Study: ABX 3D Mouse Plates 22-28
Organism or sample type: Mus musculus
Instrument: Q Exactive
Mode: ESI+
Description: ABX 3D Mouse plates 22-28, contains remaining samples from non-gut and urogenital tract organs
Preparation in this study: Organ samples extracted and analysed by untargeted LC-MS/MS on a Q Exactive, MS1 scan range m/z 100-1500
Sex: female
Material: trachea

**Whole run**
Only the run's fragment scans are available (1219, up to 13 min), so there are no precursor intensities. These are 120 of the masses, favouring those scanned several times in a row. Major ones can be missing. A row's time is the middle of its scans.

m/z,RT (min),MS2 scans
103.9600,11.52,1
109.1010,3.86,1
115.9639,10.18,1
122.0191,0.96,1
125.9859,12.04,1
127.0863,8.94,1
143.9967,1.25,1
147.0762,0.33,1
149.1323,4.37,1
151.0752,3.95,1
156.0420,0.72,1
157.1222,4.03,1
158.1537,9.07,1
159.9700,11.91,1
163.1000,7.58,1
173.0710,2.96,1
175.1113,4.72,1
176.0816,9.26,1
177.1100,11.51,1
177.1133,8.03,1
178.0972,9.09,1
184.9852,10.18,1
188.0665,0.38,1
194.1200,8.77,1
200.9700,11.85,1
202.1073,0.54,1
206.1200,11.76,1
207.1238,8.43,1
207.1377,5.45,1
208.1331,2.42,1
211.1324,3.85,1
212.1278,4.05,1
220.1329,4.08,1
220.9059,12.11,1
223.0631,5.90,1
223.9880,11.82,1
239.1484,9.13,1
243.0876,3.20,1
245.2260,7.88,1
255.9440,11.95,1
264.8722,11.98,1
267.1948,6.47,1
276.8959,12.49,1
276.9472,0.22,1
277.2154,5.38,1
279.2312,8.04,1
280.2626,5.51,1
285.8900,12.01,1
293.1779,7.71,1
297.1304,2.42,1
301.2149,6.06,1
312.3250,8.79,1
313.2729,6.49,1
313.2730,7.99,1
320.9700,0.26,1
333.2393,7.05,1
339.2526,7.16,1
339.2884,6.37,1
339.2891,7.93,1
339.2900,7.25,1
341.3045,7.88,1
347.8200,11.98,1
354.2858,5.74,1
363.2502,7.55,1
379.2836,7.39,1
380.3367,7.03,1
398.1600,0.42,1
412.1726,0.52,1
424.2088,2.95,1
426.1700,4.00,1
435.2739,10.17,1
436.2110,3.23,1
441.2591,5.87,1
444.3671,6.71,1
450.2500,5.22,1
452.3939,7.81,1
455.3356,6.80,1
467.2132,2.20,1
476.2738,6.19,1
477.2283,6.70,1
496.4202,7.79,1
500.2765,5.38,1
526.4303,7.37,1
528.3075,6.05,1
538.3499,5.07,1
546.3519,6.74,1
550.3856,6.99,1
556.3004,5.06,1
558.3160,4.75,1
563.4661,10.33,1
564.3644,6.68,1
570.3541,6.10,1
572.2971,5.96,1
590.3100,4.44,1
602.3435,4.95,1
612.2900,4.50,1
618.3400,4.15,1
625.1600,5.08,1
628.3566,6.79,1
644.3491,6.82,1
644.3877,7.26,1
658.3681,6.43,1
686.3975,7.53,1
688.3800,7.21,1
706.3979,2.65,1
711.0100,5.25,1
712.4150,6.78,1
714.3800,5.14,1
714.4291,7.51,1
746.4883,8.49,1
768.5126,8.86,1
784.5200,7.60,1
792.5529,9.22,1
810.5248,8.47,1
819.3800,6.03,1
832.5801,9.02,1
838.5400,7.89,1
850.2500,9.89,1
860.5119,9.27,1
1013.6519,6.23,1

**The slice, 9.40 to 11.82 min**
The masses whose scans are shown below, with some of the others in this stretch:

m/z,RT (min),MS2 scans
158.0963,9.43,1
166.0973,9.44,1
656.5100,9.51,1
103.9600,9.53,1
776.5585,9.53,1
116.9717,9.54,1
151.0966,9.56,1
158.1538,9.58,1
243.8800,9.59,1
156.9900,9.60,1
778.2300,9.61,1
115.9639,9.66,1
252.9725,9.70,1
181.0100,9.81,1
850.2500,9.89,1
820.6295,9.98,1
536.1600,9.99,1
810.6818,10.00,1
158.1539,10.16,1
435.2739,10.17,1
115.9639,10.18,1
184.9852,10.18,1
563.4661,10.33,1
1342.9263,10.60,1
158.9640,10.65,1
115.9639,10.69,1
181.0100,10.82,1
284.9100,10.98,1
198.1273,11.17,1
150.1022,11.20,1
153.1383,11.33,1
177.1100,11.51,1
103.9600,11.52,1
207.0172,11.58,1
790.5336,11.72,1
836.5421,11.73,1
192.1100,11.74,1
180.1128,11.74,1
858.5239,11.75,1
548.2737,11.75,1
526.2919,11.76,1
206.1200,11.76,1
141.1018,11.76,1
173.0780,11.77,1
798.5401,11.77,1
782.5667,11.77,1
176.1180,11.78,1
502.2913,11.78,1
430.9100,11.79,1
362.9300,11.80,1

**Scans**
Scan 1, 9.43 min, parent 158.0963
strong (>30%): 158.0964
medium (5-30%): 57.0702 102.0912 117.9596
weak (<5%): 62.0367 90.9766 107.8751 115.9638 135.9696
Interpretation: Reads as inorganic or metal-containing ion. A better scan would help confirm this. Estimated probability 0.78.

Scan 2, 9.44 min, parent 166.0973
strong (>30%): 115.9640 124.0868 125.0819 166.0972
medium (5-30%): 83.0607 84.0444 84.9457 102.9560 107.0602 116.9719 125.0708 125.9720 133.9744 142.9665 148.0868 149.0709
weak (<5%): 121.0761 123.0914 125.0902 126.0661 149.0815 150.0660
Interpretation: Losses from the precursor: NH3 to 149.0709, H2O to 148.0868, C2H2O to 124.0868. Ion C8H12N3O+, likely [M+H]+ of C8H11N3O; structure open. A better scan would help confirm this. Estimated probability 0.88.

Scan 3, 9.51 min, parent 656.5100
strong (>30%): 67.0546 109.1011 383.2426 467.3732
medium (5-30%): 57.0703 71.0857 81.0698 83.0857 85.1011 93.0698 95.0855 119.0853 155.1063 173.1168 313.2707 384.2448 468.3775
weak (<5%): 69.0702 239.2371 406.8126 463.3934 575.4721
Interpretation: Ion formula probably C37H70NO8+.

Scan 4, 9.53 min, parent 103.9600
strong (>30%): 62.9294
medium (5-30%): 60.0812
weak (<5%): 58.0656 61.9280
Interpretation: Reads as inorganic or metal-containing ion. A better scan would help confirm this. Estimated probability 0.78.

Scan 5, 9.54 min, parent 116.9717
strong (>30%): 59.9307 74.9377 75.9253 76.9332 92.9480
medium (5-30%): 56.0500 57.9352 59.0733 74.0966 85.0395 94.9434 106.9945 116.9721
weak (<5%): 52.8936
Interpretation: Reads as inorganic or metal-containing ion. Estimated probability 0.80.

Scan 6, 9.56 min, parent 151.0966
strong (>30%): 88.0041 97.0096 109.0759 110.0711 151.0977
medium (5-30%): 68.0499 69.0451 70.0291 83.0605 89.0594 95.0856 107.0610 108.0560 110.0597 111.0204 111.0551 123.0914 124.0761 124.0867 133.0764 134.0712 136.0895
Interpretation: Ion formula probably C6H15O4+. A better scan would help confirm this.

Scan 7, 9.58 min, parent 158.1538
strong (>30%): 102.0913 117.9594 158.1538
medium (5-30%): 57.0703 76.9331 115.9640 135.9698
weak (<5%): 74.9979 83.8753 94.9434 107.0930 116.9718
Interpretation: Losses from the precursor: C4H8 to 102.0913. Ion C9H20NO+, likely [M+H]+ of C9H19NO; structure open.

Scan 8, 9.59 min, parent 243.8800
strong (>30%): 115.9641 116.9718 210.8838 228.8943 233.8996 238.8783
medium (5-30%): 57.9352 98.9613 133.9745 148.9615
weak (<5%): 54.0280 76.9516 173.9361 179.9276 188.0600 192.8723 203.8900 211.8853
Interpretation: Reads as inorganic or metal-containing ion. Estimated probability 0.80.

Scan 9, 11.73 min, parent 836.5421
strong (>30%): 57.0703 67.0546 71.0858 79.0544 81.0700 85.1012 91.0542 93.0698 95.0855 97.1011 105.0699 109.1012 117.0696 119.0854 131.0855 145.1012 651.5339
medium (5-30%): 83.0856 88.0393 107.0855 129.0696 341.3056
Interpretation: Lipid: PS 40:6 (C46H78NO10P, [M+H]+). Only the total of carbons and double bonds is known.

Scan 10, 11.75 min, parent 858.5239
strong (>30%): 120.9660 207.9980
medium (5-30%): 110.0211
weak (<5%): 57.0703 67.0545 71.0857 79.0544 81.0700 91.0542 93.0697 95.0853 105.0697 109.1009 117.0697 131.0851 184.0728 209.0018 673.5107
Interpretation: Comes out with scan 9, and together they fit one molecule, C46H78NO10P, as [M+H]+ there and [M+Na]+ here. The ion is then C46H78NNaO10P+.

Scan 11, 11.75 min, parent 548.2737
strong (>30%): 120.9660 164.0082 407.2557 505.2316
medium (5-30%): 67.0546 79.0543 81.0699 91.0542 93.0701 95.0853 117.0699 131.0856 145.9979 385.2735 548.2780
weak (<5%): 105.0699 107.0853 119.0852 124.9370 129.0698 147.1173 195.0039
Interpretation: Losses from the precursor: C2H8NO4P to 407.2557. Ion formula C27H44NNaO7P+; adduct and structure open. Estimated probability 0.99. Class: Glycerophospholipids.

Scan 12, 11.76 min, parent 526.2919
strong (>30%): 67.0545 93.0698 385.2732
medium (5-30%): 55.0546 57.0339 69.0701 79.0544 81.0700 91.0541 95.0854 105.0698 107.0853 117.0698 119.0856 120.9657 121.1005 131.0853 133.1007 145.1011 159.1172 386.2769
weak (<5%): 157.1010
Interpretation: Peaks explained: 385.2732 C25H37O3+, 93.0698 C7H9+, 67.0545 C5H7+. Fragments are those of a lysophosphatidylethanolamine. Mass fits LPE 22:6, C27H44NO7P, as [M+H]+.

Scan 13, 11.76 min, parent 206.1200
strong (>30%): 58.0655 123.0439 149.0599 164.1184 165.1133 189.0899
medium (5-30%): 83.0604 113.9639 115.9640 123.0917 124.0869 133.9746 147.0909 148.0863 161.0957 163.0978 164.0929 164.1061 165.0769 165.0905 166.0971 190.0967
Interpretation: Small ions: 58.0655 C3H8N+. Formula: undetermined. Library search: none.

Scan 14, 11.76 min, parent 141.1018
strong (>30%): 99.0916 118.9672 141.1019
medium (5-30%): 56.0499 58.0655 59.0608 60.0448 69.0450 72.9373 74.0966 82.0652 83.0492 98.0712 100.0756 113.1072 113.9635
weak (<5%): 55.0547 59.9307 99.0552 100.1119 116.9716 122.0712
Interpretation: Losses from the precursor: C2H2O to 99.0916. Ion C7H13N2O+, likely [M+H]+ of C7H12N2O; structure open. Estimated probability 0.90.

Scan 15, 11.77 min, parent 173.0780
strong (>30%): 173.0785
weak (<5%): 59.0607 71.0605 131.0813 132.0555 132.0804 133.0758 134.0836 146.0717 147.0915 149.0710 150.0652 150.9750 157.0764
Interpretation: Ion formula probably C6H14NaO4+. This ion alone may not settle the call.

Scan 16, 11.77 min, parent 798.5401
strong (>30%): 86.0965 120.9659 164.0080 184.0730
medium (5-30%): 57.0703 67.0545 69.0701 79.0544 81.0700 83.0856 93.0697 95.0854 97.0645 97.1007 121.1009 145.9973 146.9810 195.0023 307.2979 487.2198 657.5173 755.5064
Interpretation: Ion formula probably C45H78NNaO7P+. This ion alone may not settle the call. Estimated probability 0.78.

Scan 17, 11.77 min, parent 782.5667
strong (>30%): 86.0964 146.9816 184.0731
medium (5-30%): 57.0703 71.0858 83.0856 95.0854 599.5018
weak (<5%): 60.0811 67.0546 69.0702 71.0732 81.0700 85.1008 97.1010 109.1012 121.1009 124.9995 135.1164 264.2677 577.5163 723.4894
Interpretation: Assigned product ions: 146.9816 C2H5NaO4P+, 95.0854 C7H11+, 86.0964 C5H12N+, 57.0703 C4H9+. Ion C42H82NNaO8P+, likely [M+Na]+ of C42H82NO8P; structure open. Estimated probability 0.74. Class: Glycerophospholipids.

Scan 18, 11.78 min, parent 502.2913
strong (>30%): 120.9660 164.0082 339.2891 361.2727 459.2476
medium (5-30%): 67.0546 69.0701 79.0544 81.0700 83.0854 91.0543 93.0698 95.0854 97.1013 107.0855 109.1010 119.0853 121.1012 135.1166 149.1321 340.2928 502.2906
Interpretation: Losses from the precursor: C2H8NO4P to 361.2727. Assigned ions: 459.2476 C21H41NaO7P+, 339.2891 C21H39O3+, 164.0082 C2H8NNaO4P+, 95.0854 C7H11+. Ion formula C23H46NNaO7P+; adduct and structure open. Estimated probability 1.00.

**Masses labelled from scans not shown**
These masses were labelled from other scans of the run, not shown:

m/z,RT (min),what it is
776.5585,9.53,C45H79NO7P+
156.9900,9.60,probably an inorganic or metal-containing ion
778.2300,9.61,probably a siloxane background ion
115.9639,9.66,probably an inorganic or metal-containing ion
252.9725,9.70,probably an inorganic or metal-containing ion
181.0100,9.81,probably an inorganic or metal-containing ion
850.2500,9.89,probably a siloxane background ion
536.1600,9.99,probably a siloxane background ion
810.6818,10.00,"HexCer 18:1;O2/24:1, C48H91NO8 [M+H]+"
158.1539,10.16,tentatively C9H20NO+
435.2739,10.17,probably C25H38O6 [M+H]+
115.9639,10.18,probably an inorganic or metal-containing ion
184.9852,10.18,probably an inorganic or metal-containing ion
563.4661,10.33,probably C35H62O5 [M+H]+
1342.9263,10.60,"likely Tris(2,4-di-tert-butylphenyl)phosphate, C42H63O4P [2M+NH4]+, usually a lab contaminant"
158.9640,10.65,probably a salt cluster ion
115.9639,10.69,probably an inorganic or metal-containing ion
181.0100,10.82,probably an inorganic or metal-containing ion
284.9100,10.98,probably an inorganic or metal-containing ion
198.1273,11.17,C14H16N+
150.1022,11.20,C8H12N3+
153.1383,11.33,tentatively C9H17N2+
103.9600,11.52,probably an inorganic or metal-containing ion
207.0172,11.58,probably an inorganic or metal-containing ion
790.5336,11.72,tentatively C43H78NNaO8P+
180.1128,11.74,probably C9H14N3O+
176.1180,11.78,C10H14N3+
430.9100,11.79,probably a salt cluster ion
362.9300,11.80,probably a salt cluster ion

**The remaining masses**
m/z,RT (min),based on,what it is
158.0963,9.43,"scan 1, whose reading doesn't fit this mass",no label
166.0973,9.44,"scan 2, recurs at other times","probably C8H11N3O [M+H]+ (perhaps background, or a peak's tail)"
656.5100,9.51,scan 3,tentatively C37H70NO8+
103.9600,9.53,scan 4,probably an inorganic or metal-containing ion
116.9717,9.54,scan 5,probably an inorganic or metal-containing ion
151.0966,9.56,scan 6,tentatively C6H15O4+
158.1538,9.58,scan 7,probably C9H19NO [M+H]+
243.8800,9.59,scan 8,probably an inorganic or metal-containing ion
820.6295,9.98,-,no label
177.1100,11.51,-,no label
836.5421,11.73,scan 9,"PS 40:6, C46H78NO10P [M+H]+"
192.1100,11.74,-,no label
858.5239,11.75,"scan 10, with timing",probably [M+Na]+ of the molecule that gives 836.5421 (PS 40:6)
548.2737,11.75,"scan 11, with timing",probably [M+Na]+ of the molecule that gives 526.2919 (LPE 22:6)
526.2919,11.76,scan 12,"LPE 22:6, C27H44NO7P [M+H]+"
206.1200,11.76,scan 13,no label
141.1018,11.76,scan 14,probably C7H12N2O [M+H]+
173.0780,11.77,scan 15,tentatively C6H14NaO4+
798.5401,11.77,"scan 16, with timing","tentatively C45H78NNaO7P+, though it may just be [M+K]+ of the molecule that gives 782.5667 (C42H82NO8P)"
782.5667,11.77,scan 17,probably C42H82NO8P [M+Na]+
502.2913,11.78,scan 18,C23H46NNaO7P+

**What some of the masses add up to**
- At 11.73 min, 2 masses probably come from one molecule, PS 40:6 (C46H78NO10P): 836.5421 [M+H]+ and 858.5239 [M+Na]+.
- At 11.76 min, 2 masses probably come from one molecule, LPE 22:6 (C27H44NO7P): 526.2919 [M+H]+ and 548.2737 [M+Na]+.